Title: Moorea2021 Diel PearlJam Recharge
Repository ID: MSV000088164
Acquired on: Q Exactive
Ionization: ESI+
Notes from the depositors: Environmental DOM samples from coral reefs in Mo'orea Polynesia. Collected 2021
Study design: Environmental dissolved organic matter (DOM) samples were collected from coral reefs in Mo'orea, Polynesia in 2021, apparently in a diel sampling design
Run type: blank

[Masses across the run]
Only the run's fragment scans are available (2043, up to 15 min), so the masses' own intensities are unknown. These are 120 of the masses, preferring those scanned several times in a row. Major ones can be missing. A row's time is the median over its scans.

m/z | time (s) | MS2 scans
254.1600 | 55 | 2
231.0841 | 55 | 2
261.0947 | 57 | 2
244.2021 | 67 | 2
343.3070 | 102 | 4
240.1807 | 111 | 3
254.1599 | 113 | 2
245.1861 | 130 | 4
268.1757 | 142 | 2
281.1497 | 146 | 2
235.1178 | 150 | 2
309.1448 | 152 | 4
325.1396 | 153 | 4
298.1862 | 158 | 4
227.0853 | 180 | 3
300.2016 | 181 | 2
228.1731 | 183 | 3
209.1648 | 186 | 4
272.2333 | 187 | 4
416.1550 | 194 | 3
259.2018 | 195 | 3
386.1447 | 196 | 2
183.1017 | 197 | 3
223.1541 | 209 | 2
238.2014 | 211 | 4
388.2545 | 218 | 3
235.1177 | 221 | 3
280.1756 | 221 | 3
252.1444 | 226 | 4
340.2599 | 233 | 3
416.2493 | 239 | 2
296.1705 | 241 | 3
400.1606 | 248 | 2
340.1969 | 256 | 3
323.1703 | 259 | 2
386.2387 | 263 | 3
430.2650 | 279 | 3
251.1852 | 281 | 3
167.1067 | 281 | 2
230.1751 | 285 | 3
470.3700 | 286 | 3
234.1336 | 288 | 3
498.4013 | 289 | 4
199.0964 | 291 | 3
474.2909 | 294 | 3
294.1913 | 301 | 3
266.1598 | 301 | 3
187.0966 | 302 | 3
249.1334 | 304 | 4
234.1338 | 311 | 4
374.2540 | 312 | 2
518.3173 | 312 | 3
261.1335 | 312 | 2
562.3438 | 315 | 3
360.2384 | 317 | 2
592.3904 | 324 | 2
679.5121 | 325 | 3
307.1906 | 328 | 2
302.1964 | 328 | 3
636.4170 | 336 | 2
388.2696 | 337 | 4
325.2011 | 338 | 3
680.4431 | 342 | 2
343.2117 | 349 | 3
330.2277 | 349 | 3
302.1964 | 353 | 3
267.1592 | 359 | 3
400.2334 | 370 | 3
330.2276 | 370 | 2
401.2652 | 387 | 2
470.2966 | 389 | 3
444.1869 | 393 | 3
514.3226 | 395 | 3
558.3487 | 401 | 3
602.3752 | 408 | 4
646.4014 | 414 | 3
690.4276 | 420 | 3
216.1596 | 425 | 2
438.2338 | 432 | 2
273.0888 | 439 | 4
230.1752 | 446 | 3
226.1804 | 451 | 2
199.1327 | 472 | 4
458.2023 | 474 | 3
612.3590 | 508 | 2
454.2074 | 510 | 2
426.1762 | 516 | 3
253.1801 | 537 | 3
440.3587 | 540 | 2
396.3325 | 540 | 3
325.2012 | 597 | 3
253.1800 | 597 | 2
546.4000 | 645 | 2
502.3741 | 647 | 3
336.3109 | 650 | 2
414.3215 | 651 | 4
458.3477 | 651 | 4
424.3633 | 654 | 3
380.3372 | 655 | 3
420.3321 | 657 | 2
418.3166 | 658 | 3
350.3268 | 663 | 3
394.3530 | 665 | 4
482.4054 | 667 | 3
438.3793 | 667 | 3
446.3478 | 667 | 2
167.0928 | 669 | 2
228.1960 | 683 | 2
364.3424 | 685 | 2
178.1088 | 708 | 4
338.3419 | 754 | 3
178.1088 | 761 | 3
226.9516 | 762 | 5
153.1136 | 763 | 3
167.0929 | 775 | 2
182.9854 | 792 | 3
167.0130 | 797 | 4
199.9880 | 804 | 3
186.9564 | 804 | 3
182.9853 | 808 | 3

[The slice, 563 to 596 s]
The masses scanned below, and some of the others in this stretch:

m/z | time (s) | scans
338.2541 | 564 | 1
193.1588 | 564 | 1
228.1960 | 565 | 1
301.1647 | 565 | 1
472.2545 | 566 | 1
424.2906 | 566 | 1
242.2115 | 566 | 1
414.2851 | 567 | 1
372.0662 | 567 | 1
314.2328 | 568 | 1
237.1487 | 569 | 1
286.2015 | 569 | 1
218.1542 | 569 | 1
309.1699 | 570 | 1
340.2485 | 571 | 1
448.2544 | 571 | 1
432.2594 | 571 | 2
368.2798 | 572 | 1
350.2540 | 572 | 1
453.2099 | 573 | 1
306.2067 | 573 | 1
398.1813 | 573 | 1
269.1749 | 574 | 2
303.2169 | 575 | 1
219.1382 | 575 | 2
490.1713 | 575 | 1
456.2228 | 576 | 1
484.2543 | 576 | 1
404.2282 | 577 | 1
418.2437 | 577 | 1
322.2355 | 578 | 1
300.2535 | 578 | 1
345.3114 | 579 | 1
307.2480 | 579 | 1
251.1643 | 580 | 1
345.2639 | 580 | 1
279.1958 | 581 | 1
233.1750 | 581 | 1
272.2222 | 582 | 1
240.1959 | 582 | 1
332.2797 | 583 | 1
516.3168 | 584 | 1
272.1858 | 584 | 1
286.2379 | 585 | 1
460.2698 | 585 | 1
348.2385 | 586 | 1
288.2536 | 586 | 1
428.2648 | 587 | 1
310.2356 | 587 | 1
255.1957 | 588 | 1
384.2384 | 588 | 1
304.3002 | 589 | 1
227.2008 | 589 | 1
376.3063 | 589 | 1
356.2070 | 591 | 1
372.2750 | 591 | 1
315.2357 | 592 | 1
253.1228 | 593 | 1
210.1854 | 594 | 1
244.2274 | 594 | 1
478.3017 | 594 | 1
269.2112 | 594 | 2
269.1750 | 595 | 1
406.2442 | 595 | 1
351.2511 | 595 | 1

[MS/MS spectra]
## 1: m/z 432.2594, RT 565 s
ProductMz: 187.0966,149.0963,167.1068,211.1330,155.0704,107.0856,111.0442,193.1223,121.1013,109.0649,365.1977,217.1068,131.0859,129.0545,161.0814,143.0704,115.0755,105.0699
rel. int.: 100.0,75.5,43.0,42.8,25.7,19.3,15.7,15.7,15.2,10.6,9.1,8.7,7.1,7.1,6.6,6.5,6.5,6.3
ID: Ion C21H38NO8+, likely [M+NH4]+ of C21H34O8; structure open.
Assigned peaks:
- m/z 217.1068 C10H17O5+
- m/z 211.1330 C12H19O3+
- m/z 193.1223 C12H17O2+
- m/z 187.0966 C9H15O4+
- m/z 167.1068 C10H15O2+
- m/z 161.0814 C7H13O4+
- m/z 155.0704 C8H11O3+
- m/z 149.0963 C10H13O+
- m/z 143.0704 C7H11O3+
- m/z 131.0859 C10H11+
- m/z 129.0545 C6H9O3+
- m/z 121.1013 C9H13+
- m/z 115.0755 C6H11O2+
- m/z 111.0442 C6H7O2+
- m/z 109.0649 C7H9O+
- m/z 107.0856 C8H11+
- m/z 105.0699 C8H9+

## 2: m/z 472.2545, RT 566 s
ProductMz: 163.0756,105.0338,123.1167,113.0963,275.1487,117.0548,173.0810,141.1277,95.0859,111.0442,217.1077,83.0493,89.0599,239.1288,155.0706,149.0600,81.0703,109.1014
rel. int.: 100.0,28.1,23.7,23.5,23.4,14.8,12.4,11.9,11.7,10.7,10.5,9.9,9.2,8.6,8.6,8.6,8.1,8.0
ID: Ion C23H38NO9+, likely [M+NH4]+ of C23H34O9; structure open. Class: Benzene and substituted derivatives.
Assigned peaks:
- m/z 275.1487 C13H23O6+ (C10H15NO3 lost)
- m/z 239.1288 C13H19O4+
- m/z 217.1077 C10H17O5+
- m/z 173.0810 C8H13O4+
- m/z 163.0756 C10H11O2+
- m/z 155.0706 C8H11O3+
- m/z 149.0600 C9H9O2+
- m/z 141.1277 C9H17O+
- m/z 123.1167 C9H15+
- m/z 117.0548 C5H9O3+
- m/z 113.0963 C7H13O+
- m/z 111.0442 C6H7O2+
- m/z 109.1014 C8H13+
- m/z 105.0338 C7H5O+
- m/z 95.0859 C7H11+
- m/z 89.0599 C4H9O2+
- m/z 83.0493 C5H7O+
- m/z 81.0703 C6H9+

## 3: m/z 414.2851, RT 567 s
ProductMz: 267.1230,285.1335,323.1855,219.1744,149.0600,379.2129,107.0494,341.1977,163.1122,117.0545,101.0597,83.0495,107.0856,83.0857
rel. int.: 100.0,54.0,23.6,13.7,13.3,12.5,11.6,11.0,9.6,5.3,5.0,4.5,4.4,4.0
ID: The ion is C22H40NO6+. Some main peaks are unassigned, so the spectrum may be mixed.

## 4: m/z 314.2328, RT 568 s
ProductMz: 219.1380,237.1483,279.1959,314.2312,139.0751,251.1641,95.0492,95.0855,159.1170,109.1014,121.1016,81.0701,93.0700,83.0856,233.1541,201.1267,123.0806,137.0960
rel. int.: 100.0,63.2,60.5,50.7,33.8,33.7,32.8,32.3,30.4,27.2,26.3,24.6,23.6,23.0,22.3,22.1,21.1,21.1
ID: The ion is C17H32NO4+.
Assigned peaks:
- m/z 314.2312 C17H32NO4+ precursor
- m/z 279.1959 C17H27O3+ (H2O + NH3 lost)
- m/z 251.1641 C15H23O3+
- m/z 237.1483 C14H21O3+
- m/z 233.1541 C15H21O2+
- m/z 219.1380 C14H19O2+
- m/z 201.1267 C14H17O+
- m/z 159.1170 C12H15+
- m/z 139.0751 C8H11O2+ (C9H21NO2 lost)
- m/z 137.0960 C9H13O+ (C8H19NO3 lost)
- m/z 123.0806 C8H11O+ (C9H21NO3 lost)
- m/z 121.1016 C9H13+ (C8H19NO4 lost)
- m/z 109.1014 C8H13+
- m/z 95.0855 C7H11+
- m/z 95.0492 C6H7O+
- m/z 93.0700 C7H9+
- m/z 83.0856 C6H11+
- m/z 81.0701 C6H9+

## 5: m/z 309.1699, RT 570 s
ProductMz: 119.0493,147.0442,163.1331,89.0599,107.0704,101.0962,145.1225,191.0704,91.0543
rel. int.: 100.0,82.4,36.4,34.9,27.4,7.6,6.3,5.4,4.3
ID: The ion is C17H25O5+.
Assigned peaks:
- m/z 191.0704 C11H11O3+ (C6H14O2 lost)
- m/z 163.1331 C8H19O3+ (C9H6O2 lost)
- m/z 147.0442 C9H7O2+ (C8H18O3 lost)
- m/z 145.1225 C8H17O2+ (C9H8O3 lost)
- m/z 119.0493 C8H7O+ (C9H18O4 lost)
- m/z 107.0704 C4H11O3+
- m/z 101.0962 C6H13O+
- m/z 91.0543 C7H7+

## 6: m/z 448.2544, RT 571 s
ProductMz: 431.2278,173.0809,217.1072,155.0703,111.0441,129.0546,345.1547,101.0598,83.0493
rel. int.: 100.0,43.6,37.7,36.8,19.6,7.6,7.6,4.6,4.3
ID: Ion C21H38NO9+, likely [M+NH4]+ of C21H34O9; structure open.
Assigned peaks:
- m/z 431.2278 C21H35O9+ (NH3 lost)
- m/z 345.1547 C16H25O8+ (C5H13NO lost)
- m/z 217.1072 C10H17O5+
- m/z 173.0809 C8H13O4+
- m/z 155.0703 C8H11O3+
- m/z 129.0546 C6H9O3+
- m/z 111.0441 C6H7O2+
- m/z 101.0598 C5H9O2+
- m/z 83.0493 C5H7O+

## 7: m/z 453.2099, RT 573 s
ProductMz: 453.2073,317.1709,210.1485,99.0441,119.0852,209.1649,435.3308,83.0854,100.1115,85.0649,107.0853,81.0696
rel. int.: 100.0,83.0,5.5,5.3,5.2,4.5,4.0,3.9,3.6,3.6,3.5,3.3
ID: Elutes with scan 6, and together they fit one molecule, C21H34O9, as [M+NH4]+ there and [M+Na]+ here. The ion is then C21H34NaO9+.

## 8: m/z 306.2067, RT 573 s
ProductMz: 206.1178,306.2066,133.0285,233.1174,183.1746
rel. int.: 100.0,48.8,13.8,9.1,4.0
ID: The ion is C18H28NO3+.
Assigned peaks:
- m/z 306.2066 C18H28NO3+ precursor
- m/z 233.1174 C14H17O3+ (C4H11N lost)
- m/z 206.1178 C12H16NO2+ (C6H12O lost)
- m/z 183.1746 C12H23O+ (C6H5NO2 lost)
- m/z 133.0285 C8H5O2+ (C10H23NO lost)

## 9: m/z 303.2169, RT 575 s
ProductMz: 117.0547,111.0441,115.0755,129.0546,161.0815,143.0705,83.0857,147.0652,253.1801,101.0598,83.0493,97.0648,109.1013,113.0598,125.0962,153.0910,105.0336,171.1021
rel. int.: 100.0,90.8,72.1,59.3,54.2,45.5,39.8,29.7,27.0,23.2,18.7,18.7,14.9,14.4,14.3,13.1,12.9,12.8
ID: Ion C16H31O5+, likely [M+H]+ of C16H30O5; structure open.
Assigned peaks:
- m/z 253.1801 C15H25O3+
- m/z 171.1021 C9H15O3+ (C7H16O2 lost)
- m/z 161.0815 C7H13O4+ (C9H18O lost)
- m/z 153.0910 C9H13O2+
- m/z 147.0652 C6H11O4+ (C10H20O lost)
- m/z 143.0705 C7H11O3+ (C9H20O2 lost)
- m/z 129.0546 C6H9O3+ (C10H22O2 lost)
- m/z 125.0962 C8H13O+ (C8H18O4 lost)
- m/z 117.0547 C5H9O3+ (C11H22O2 lost)
- m/z 115.0755 C6H11O2+ (C10H20O3 lost)
- m/z 113.0598 C6H9O2+ (C10H22O3 lost)
- m/z 111.0441 C6H7O2+
- m/z 109.1013 C8H13+ (C8H18O5 lost)
- m/z 105.0336 C7H5O+
- m/z 101.0598 C5H9O2+
- m/z 97.0648 C6H9O+
- m/z 83.0857 C6H11+
- m/z 83.0493 C5H7O+

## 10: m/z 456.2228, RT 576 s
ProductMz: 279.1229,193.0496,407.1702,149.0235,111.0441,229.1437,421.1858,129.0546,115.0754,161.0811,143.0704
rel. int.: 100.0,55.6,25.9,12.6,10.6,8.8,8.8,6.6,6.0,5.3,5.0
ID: Ion C22H34NO9+, likely [M+NH4]+ of C22H30O9; structure open.
Assigned peaks:
- m/z 421.1858 C22H29O8+ (H2O + NH3 lost)
- m/z 407.1702 C21H27O8+
- m/z 279.1229 C15H19O5+ (C7H15NO4 lost)
- m/z 229.1437 C12H21O4+
- m/z 193.0496 C10H9O4+
- m/z 161.0811 C7H13O4+
- m/z 149.0235 C8H5O3+
- m/z 143.0704 C7H11O3+
- m/z 129.0546 C6H9O3+
- m/z 115.0754 C6H11O2+
- m/z 111.0441 C6H7O2+

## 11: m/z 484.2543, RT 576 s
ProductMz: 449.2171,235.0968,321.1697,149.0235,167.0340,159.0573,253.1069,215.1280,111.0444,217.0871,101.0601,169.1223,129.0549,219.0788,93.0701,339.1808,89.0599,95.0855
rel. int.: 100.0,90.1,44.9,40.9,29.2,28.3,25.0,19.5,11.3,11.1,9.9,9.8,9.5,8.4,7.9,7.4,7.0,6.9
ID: Ion C24H38NO9+, likely [M+NH4]+ of C24H34O9; structure open.
Assigned peaks:
- m/z 449.2171 C24H33O8+ (H2O + NH3 lost)
- m/z 339.1808 C18H27O6+ (C6H11NO3 lost)
- m/z 321.1697 C18H25O5+ (C6H13NO4 lost)
- m/z 253.1069 C13H17O5+
- m/z 235.0968 C13H15O4+
- m/z 217.0871 C13H13O3+
- m/z 215.1280 C11H19O4+
- m/z 169.1223 C10H17O2+
- m/z 167.0340 C8H7O4+
- m/z 149.0235 C8H5O3+
- m/z 129.0549 C6H9O3+
- m/z 111.0444 C6H7O2+
- m/z 101.0601 C5H9O2+
- m/z 95.0855 C7H11+
- m/z 93.0701 C7H9+
- m/z 89.0599 C4H9O2+

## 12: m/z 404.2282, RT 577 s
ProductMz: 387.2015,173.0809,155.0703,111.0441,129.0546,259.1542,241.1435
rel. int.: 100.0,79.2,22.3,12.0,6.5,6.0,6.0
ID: Ion C19H34NO8+, likely [M+NH4]+ of C19H30O8; structure open. Class: Carboxylic acids and derivatives.
Assigned peaks:
- m/z 387.2015 C19H31O8+ (NH3 lost)
- m/z 259.1542 C13H23O5+ (C6H11NO3 lost)
- m/z 241.1435 C13H21O4+ (C6H13NO4 lost)
- m/z 173.0809 C8H13O4+
- m/z 155.0703 C8H11O3+
- m/z 129.0546 C6H9O3+
- m/z 111.0441 C6H7O2+
Ranked candidates for C19H30O8 [M+NH4]+:
- CC1(C)COC(=O)CCCCC(=O)OCCOC(=O)CCCCC(=O)OC1: 43%
- none of these: 57%

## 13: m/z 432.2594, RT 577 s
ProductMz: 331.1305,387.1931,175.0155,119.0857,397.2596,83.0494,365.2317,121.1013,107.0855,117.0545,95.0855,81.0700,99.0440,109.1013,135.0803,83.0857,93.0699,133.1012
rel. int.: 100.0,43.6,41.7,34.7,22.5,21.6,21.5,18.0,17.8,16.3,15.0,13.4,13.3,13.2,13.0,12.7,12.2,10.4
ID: Best ion formula, uncertain: C21H38NO8+. Another ion of the same compound would help confirm this.

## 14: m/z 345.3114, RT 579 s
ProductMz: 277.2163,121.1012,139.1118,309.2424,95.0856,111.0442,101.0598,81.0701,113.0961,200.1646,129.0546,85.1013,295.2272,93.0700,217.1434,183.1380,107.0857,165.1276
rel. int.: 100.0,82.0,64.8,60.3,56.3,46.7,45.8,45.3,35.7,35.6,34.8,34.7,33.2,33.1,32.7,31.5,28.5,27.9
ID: Fragments with one fitting formula: 139.1118 C9H15O+, 129.0546 C6H9O3+, 121.1012 C9H13+, 113.0961 C7H13O+, 111.0442 C6H7O2+, 107.0857 C8H11+, 101.0598 C5H9O2+, 95.0856 C7H11+, 93.0700 C7H9+, 85.1013 C6H13+, 81.0701 C6H9+.

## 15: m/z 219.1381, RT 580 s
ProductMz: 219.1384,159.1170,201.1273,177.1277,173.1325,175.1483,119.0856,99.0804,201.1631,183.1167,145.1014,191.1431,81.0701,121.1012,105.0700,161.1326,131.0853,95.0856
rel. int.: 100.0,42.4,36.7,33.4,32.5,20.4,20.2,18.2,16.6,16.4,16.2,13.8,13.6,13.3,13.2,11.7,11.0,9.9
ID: The ion is C14H19O2+.
Assigned peaks:
- m/z 219.1384 C14H19O2+ precursor
- m/z 201.1273 C14H17O+ (H2O lost)
- m/z 191.1431 C13H19O+ (CO lost)
- m/z 183.1167 C14H15+ (2 H2O lost)
- m/z 177.1277 C12H17O+ (C2H2O lost)
- m/z 175.1483 C13H19+ (CO2 lost)
- m/z 173.1325 C13H17+ (CH2O2 lost)
- m/z 161.1326 C12H17+ (C2H2O2 lost)
- m/z 159.1170 C12H15+ (C2H4O2 lost)
- m/z 145.1014 C11H13+ (C3H6O2 lost)
- m/z 131.0853 C10H11+ (C4H8O2 lost)
- m/z 121.1012 C9H13+ (C5H6O2 lost)
- m/z 119.0856 C9H11+ (C5H8O2 lost)
- m/z 105.0700 C8H9+ (C6H10O2 lost)
- m/z 99.0804 C6H11O+ (C8H8O lost)
- m/z 95.0856 C7H11+ (C7H8O2 lost)
- m/z 81.0701 C6H9+ (C8H10O2 lost)

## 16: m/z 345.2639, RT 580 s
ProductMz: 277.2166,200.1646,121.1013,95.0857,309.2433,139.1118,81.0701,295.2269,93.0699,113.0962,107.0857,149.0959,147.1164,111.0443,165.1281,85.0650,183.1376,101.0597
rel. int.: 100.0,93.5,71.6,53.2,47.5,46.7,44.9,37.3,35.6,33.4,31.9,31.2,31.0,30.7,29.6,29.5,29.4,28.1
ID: A weak lead: FA 18:1;O3 methyl ester, C19H36O5, [M+H]+.
Assigned peaks:
- m/z 309.2433 C19H33O3+ (2 H2O lost)
- m/z 295.2269 C18H31O3+
- m/z 277.2166 C18H29O2+
- m/z 183.1376 C11H19O2+ (C8H18O3 lost)
- m/z 165.1281 C11H17O+
- m/z 149.0959 C10H13O+
- m/z 147.1164 C11H15+
- m/z 139.1118 C9H15O+
- m/z 121.1013 C9H13+
- m/z 113.0962 C7H13O+
- m/z 111.0443 C6H7O2+
- m/z 107.0857 C8H11+
- m/z 101.0597 C5H9O2+
- m/z 95.0857 C7H11+
- m/z 93.0699 C7H9+
- m/z 85.0650 C5H9O+
- m/z 81.0701 C6H9+

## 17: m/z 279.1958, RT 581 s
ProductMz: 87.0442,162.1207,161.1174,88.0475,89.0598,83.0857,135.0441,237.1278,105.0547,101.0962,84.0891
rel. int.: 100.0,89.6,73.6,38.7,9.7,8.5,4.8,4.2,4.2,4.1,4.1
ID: Ion C17H27O3+, likely [M+H]+ of C17H26O3; structure open.
Assigned peaks:
- m/z 161.1174 C8H17O3+ (C9H10 lost)
- m/z 135.0441 C8H7O2+ (C9H20O lost)
- m/z 105.0547 C4H9O3+ (C13H18 lost)
- m/z 101.0962 C6H13O+ (C11H14O2 lost)
- m/z 87.0442 C4H7O2+ (C13H20O lost)
- m/z 83.0857 C6H11+ (C11H16O3 lost)

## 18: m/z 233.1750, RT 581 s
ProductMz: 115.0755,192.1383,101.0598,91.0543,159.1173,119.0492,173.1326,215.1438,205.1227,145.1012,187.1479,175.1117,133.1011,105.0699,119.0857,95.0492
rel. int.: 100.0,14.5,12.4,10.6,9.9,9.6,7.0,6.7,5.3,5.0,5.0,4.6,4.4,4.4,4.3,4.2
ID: Ion C12H25O4+, likely [M+H]+ of C12H24O4; structure open.
Assigned peaks:
- m/z 145.1012 C11H13+
- m/z 133.1011 C10H13+
- m/z 119.0857 C9H11+
- m/z 115.0755 C6H11O2+ (C6H14O2 lost)
- m/z 105.0699 C8H9+
- m/z 101.0598 C5H9O2+ (C7H16O2 lost)
- m/z 95.0492 C6H7O+
- m/z 91.0543 C7H7+

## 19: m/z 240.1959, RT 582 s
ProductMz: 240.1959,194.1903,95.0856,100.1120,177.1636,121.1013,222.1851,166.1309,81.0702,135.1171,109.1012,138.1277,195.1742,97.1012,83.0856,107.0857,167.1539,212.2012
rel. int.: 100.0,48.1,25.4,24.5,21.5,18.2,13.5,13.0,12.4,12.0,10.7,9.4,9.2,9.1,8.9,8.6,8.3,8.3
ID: The ion is C14H26NO2+.
Assigned peaks:
- m/z 240.1959 C14H26NO2+ precursor
- m/z 222.1851 C14H24NO+ (H2O lost)
- m/z 212.2012 C13H26NO+ (CO lost)
- m/z 195.1742 C13H23O+ (CH3NO lost)
- m/z 194.1903 C13H24N+ (CH2O2 lost)
- m/z 177.1636 C13H21+ (CH5NO2 lost)
- m/z 138.1277 C9H16N+ (C5H10O2 lost)
- m/z 135.1171 C10H15+ (C4H11NO2 lost)
- m/z 121.1013 C9H13+ (C5H13NO2 lost)
- m/z 109.1012 C8H13+ (C6H13NO2 lost)
- m/z 107.0857 C8H11+ (C6H15NO2 lost)
- m/z 100.1120 C6H14N+ (C8H12O2 lost)
- m/z 97.1012 C7H13+ (C7H13NO2 lost)
- m/z 95.0856 C7H11+ (C7H15NO2 lost)
- m/z 83.0856 C6H11+ (C8H15NO2 lost)
- m/z 81.0702 C6H9+ (C8H17NO2 lost)

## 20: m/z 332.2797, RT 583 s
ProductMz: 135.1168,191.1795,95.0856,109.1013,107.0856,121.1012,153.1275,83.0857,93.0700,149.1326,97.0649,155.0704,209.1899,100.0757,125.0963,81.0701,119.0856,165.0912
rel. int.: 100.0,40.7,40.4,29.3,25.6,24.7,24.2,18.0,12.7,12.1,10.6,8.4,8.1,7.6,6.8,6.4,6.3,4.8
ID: Ion C18H38NO4+, likely [M+NH4]+ of C18H34O4; structure open.
Assigned peaks:
- m/z 165.0912 C10H13O2+
- m/z 155.0704 C8H11O3+
- m/z 153.1275 C10H17O+
- m/z 149.1326 C11H17+
- m/z 135.1168 C10H15+
- m/z 125.0963 C8H13O+
- m/z 121.1012 C9H13+
- m/z 119.0856 C9H11+
- m/z 109.1013 C8H13+
- m/z 107.0856 C8H11+
- m/z 97.0649 C6H9O+
- m/z 95.0856 C7H11+
- m/z 93.0700 C7H9+
- m/z 83.0857 C6H11+
- m/z 81.0701 C6H9+
Ranked candidates for C18H34O4 [M+NH4]+:
- CC(C)CC(C)(C#CC(C)(CC(C)C)OCCO)OCCO: 29%
- none of these: 71%

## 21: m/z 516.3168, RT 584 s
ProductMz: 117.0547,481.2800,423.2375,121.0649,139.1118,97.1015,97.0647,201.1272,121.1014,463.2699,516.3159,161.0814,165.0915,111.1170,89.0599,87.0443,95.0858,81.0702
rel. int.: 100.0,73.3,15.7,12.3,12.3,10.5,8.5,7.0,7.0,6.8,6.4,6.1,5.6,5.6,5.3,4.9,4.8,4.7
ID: Ion C26H46NO9+, likely [M+NH4]+ of C26H42O9; structure open.
Assigned peaks:
- m/z 516.3159 C26H46NO9+ precursor
- m/z 481.2800 C26H41O8+ (H2O + NH3 lost)
- m/z 463.2699 C26H39O7+ (2 H2O + NH3 lost)
- m/z 423.2375 C23H35O7+
- m/z 201.1272 C14H17O+
- m/z 165.0915 C10H13O2+
- m/z 161.0814 C7H13O4+
- m/z 139.1118 C9H15O+
- m/z 121.1014 C9H13+
- m/z 121.0649 C8H9O+
- m/z 117.0547 C5H9O3+
- m/z 111.1170 C8H15+
- m/z 97.1015 C7H13+
- m/z 97.0647 C6H9O+
- m/z 95.0858 C7H11+
- m/z 89.0599 C4H9O2+
- m/z 87.0443 C4H7O2+
- m/z 81.0702 C6H9+

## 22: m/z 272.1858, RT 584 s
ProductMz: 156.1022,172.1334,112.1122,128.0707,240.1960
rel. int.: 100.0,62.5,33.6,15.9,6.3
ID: Ion C14H26NO4+, likely [M+H]+ of C14H25NO4; structure open. Class: Piperidines.
Assigned peaks:
- m/z 172.1334 C9H18NO2+ (C5H8O2 lost)
- m/z 156.1022 C8H14NO2+ (C6H12O2 lost)
- m/z 128.0707 C6H10NO2+ (C8H16O2 lost)
- m/z 112.1122 C7H14N+ (C7H12O4 lost)
Ranked candidates for C14H25NO4 [M+H]+:
- CC(=O)OCCC1CCCCN1C(=O)OC(C)(C)C: 28%
- butan-2-yl 2-(2-acetyloxyethyl)piperidine-1-carboxylate, CCC(C)OC(=O)N1CCCCC1CCOC(C)=O (in silico): 3%
- none of these: 69%

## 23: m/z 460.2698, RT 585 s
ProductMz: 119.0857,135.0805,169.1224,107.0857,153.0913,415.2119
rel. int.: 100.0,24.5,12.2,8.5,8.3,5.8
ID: Best ion formula, uncertain: C26H38NO6+. A better scan would help confirm this.
Assigned peaks:
- m/z 415.2119 C24H31O6+ (C2H7N lost)
- m/z 169.1224 C10H17O2+
- m/z 153.0913 C9H13O2+
- m/z 135.0805 C9H11O+
- m/z 119.0857 C9H11+
- m/z 107.0857 C8H11+

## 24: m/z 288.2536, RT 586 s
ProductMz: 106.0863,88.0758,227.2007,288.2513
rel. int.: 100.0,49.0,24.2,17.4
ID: [M+H]+ of C16H33NO3: Lauryl diethanolamide, CCCCCCCCCCCC(=O)N(CCO)CCO, or an isomer much like it. Class: Fatty Acyls.
Assigned peaks:
- m/z 288.2513 C16H34NO3+ precursor
- m/z 227.2007 C14H27O2+ (C2H7NO lost)
- m/z 106.0863 C4H12NO2+ (C12H22O lost)
- m/z 88.0758 C4H10NO+

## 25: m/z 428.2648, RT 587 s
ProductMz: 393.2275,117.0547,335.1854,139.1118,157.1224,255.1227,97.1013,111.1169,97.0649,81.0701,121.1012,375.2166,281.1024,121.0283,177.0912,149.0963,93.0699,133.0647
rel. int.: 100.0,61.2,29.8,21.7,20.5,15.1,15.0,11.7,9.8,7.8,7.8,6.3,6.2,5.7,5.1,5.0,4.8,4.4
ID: Ion C22H38NO7+, likely [M+NH4]+ of C22H34O7; structure open.
Assigned peaks:
- m/z 393.2275 C22H33O6+ (H2O + NH3 lost)
- m/z 375.2166 C22H31O5+ (2 H2O + NH3 lost)
- m/z 335.1854 C19H27O5+
- m/z 255.1227 C13H19O5+ (C9H19NO2 lost)
- m/z 177.0912 C11H13O2+
- m/z 157.1224 C9H17O2+
- m/z 149.0963 C10H13O+
- m/z 139.1118 C9H15O+
- m/z 133.0647 C9H9O+
- m/z 121.1012 C9H13+
- m/z 121.0283 C7H5O2+
- m/z 117.0547 C5H9O3+
- m/z 111.1169 C8H15+
- m/z 97.1013 C7H13+
- m/z 97.0649 C6H9O+
- m/z 93.0699 C7H9+
- m/z 81.0701 C6H9+

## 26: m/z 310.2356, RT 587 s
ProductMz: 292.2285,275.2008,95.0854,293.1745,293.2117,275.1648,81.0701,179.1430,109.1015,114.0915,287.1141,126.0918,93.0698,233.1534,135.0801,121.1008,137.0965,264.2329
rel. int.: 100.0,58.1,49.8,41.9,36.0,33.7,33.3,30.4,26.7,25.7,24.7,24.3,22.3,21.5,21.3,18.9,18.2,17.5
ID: Elutes with scan 24, and together they fit one molecule, C16H33NO3, as [M+H]+ there and [M+Na]+ here. The ion is then C16H33NNaO3+.
Assigned peaks:
- m/z 137.0965 C9H13O+
- m/z 135.0801 C9H11O+
- m/z 126.0918 C7H12NO+
- m/z 121.1008 C9H13+
- m/z 114.0915 C6H12NO+ (C10H21NaO2 lost)
- m/z 109.1015 C8H13+
- m/z 95.0854 C7H11+
- m/z 93.0698 C7H9+
- m/z 81.0701 C6H9+

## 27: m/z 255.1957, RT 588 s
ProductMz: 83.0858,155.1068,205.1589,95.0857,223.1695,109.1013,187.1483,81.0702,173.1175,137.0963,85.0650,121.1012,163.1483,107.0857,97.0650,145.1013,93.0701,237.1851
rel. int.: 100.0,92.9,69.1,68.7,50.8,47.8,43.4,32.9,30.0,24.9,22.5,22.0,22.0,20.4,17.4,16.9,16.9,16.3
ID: The ion is C15H27O3+.
Assigned peaks:
- m/z 237.1851 C15H25O2+ (H2O lost)
- m/z 223.1695 C14H23O2+ (CH4O lost)
- m/z 205.1589 C14H21O+
- m/z 187.1483 C14H19+
- m/z 173.1175 C9H17O3+ (C6H10 lost)
- m/z 163.1483 C12H19+ (C3H8O3 lost)
- m/z 155.1068 C9H15O2+ (C6H12O lost)
- m/z 137.0963 C9H13O+ (C6H14O2 lost)
- m/z 121.1012 C9H13+ (C6H14O3 lost)
- m/z 109.1013 C8H13+ (C7H14O3 lost)
- m/z 107.0857 C8H11+ (C7H16O3 lost)
- m/z 97.0650 C6H9O+ (C9H18O2 lost)
- m/z 95.0857 C7H11+ (C8H16O3 lost)
- m/z 93.0701 C7H9+ (C8H18O3 lost)
- m/z 85.0650 C5H9O+ (C10H18O2 lost)
- m/z 83.0858 C6H11+ (C9H16O3 lost)
- m/z 81.0702 C6H9+ (C9H18O3 lost)

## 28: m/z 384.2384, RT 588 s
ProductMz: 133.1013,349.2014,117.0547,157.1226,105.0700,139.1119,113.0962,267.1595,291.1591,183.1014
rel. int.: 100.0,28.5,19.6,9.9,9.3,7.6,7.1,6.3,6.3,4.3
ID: Ion C20H34NO6+, likely [M+NH4]+ of C20H30O6; structure open.
Assigned peaks:
- m/z 349.2014 C20H29O5+ (H2O + NH3 lost)
- m/z 291.1591 C17H23O4+
- m/z 267.1595 C15H23O4+ (C5H11NO2 lost)
- m/z 183.1014 C10H15O3+
- m/z 157.1226 C9H17O2+
- m/z 139.1119 C9H15O+
- m/z 133.1013 C10H13+
- m/z 117.0547 C5H9O3+
- m/z 113.0962 C7H13O+
- m/z 105.0700 C8H9+

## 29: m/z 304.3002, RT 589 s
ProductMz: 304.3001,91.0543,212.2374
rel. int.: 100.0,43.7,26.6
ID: [M]+ of C21H38N: Benzododecinium, CCCCCCCCCCCC[N+](C)(C)Cc1ccccc1, or an isomer much like it. Class: Benzene and substituted derivatives.
Assigned peaks:
- m/z 304.3001 C21H38N+ precursor
- m/z 212.2374 C14H30N+ (C7H8 lost)
- m/z 91.0543 C7H7+

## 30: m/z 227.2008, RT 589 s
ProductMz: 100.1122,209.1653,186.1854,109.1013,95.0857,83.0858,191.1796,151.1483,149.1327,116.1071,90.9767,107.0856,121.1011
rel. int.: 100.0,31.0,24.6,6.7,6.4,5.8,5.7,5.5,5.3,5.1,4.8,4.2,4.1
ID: The ion is C14H27O2+. A better scan would help confirm this. Some main peaks are unassigned, so the spectrum may be mixed.

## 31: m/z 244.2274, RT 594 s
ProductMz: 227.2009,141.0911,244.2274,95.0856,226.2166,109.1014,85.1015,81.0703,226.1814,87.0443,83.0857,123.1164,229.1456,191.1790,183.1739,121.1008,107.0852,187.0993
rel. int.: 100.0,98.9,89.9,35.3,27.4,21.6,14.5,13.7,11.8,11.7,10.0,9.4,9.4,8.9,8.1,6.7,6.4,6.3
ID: [M+H]+ of C14H29NO2; a weak lead is N-lauroylethanolamine, CCCCCCCCCCCC(=O)NCCO or something close to it.
Assigned peaks:
- m/z 244.2274 C14H30NO2+ precursor
- m/z 227.2009 C14H27O2+ (NH3 lost)
- m/z 226.2166 C14H28NO+ (H2O lost)
- m/z 191.1790 C14H23+ (2 H2O + NH3 lost)
- m/z 183.1739 C12H23O+ (C2H7NO lost)
- m/z 123.1164 C9H15+
- m/z 121.1008 C9H13+
- m/z 109.1014 C8H13+
- m/z 107.0852 C8H11+
- m/z 95.0856 C7H11+
- m/z 87.0443 C4H7O2+ (C10H23N lost)
- m/z 85.1015 C6H13+ (C8H17NO2 lost)
- m/z 83.0857 C6H11+ (C8H19NO2 lost)
- m/z 81.0703 C6H9+

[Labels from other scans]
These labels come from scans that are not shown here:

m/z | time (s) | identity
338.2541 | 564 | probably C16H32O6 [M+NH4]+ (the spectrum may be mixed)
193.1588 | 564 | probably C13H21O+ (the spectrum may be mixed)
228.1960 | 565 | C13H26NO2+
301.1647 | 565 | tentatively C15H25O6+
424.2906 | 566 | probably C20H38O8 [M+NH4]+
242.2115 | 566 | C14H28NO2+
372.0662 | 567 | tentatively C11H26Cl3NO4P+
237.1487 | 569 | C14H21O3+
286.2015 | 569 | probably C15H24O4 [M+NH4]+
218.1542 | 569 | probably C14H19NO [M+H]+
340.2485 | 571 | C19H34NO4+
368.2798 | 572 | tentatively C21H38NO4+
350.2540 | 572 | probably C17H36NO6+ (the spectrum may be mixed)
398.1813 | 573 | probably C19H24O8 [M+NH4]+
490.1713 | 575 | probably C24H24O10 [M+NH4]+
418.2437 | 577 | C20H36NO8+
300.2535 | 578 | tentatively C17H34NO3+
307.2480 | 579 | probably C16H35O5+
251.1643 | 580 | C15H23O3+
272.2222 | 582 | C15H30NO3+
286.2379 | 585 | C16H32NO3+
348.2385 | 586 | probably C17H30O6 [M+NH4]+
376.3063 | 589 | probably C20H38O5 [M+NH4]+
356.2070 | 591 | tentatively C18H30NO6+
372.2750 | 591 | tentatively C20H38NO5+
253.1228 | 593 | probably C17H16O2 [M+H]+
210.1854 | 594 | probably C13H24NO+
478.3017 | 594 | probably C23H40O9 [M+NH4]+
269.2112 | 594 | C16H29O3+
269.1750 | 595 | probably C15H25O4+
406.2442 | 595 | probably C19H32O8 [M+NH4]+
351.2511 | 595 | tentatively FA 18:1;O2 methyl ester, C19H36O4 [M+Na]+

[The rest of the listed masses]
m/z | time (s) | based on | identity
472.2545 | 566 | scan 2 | probably C23H34O9 [M+NH4]+
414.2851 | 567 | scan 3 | probably C22H40NO6+ (the spectrum may be mixed)
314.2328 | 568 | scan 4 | C17H32NO4+
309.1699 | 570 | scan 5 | C17H25O5+
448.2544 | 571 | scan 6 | probably C21H34O9 [M+NH4]+
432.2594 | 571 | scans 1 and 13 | probably C21H34O8 [M+NH4]+
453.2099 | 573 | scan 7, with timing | probably [M+Na]+ of the molecule that gives 448.2544 (C21H34O9)
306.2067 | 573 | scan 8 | C18H28NO3+
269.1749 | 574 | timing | probably [M+H]+ of the molecule that gives 286.2015 (C15H24O4)
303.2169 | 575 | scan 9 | probably C16H30O5 [M+H]+
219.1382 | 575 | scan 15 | C14H19O2+
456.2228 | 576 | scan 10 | probably C22H30O9 [M+NH4]+
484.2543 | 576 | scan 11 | probably C24H34O9 [M+NH4]+
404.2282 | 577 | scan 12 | probably C19H30O8 [M+NH4]+
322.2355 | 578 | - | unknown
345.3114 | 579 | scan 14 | unknown
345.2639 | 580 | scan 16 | tentatively FA 18:1;O3 methyl ester, C19H36O5 [M+H]+
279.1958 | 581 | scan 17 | probably C17H26O3 [M+H]+
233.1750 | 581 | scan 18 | probably C12H24O4 [M+H]+
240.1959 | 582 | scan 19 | C14H26NO2+
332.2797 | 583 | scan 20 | probably C18H34O4 [M+NH4]+
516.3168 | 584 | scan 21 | probably C26H42O9 [M+NH4]+
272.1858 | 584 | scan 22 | probably C14H25NO4 [M+H]+
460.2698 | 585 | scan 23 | tentatively C26H38NO6+
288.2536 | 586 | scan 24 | Lauryl diethanolamide or an isomer, C16H33NO3 [M+H]+, usually a lab contaminant
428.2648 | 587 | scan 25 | probably C22H34O7 [M+NH4]+
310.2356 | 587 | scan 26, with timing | probably [M+Na]+ of the molecule that gives 288.2536 (Lauryl diethanolamide or an isomer), usually a lab contaminant
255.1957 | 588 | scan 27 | C15H27O3+
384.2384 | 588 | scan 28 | probably C20H30O6 [M+NH4]+
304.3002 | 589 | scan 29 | Benzododecinium or an isomer, C21H38N [M]+, usually a lab contaminant
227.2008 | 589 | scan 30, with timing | probably [M+H-NH3]+ of the molecule that gives 244.2274 (tentatively N-lauroylethanolamine or an isomer)
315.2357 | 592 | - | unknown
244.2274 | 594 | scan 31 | tentatively N-lauroylethanolamine or an isomer, C14H29NO2 [M+H]+

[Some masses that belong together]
- At 569 s, 2 masses probably come from one molecule, C15H24O4: 286.2015 [M+NH4]+ and 269.1749 [M+H]+.
- At 571 s, 2 masses probably come from one molecule, C21H34O9: 448.2544 [M+NH4]+ and 453.2099 [M+Na]+.
- At 586 s, 2 masses probably come from one molecule, Lauryl diethanolamide or an isomer (C16H33NO3), usually a lab contaminant: 288.2536 [M+H]+ and 310.2356 [M+Na]+.
- At 594 s, 2 masses probably come from one molecule, tentatively N-lauroylethanolamine or an isomer (C14H29NO2): 244.2274 [M+H]+ and 227.2008 [M+H-NH3]+.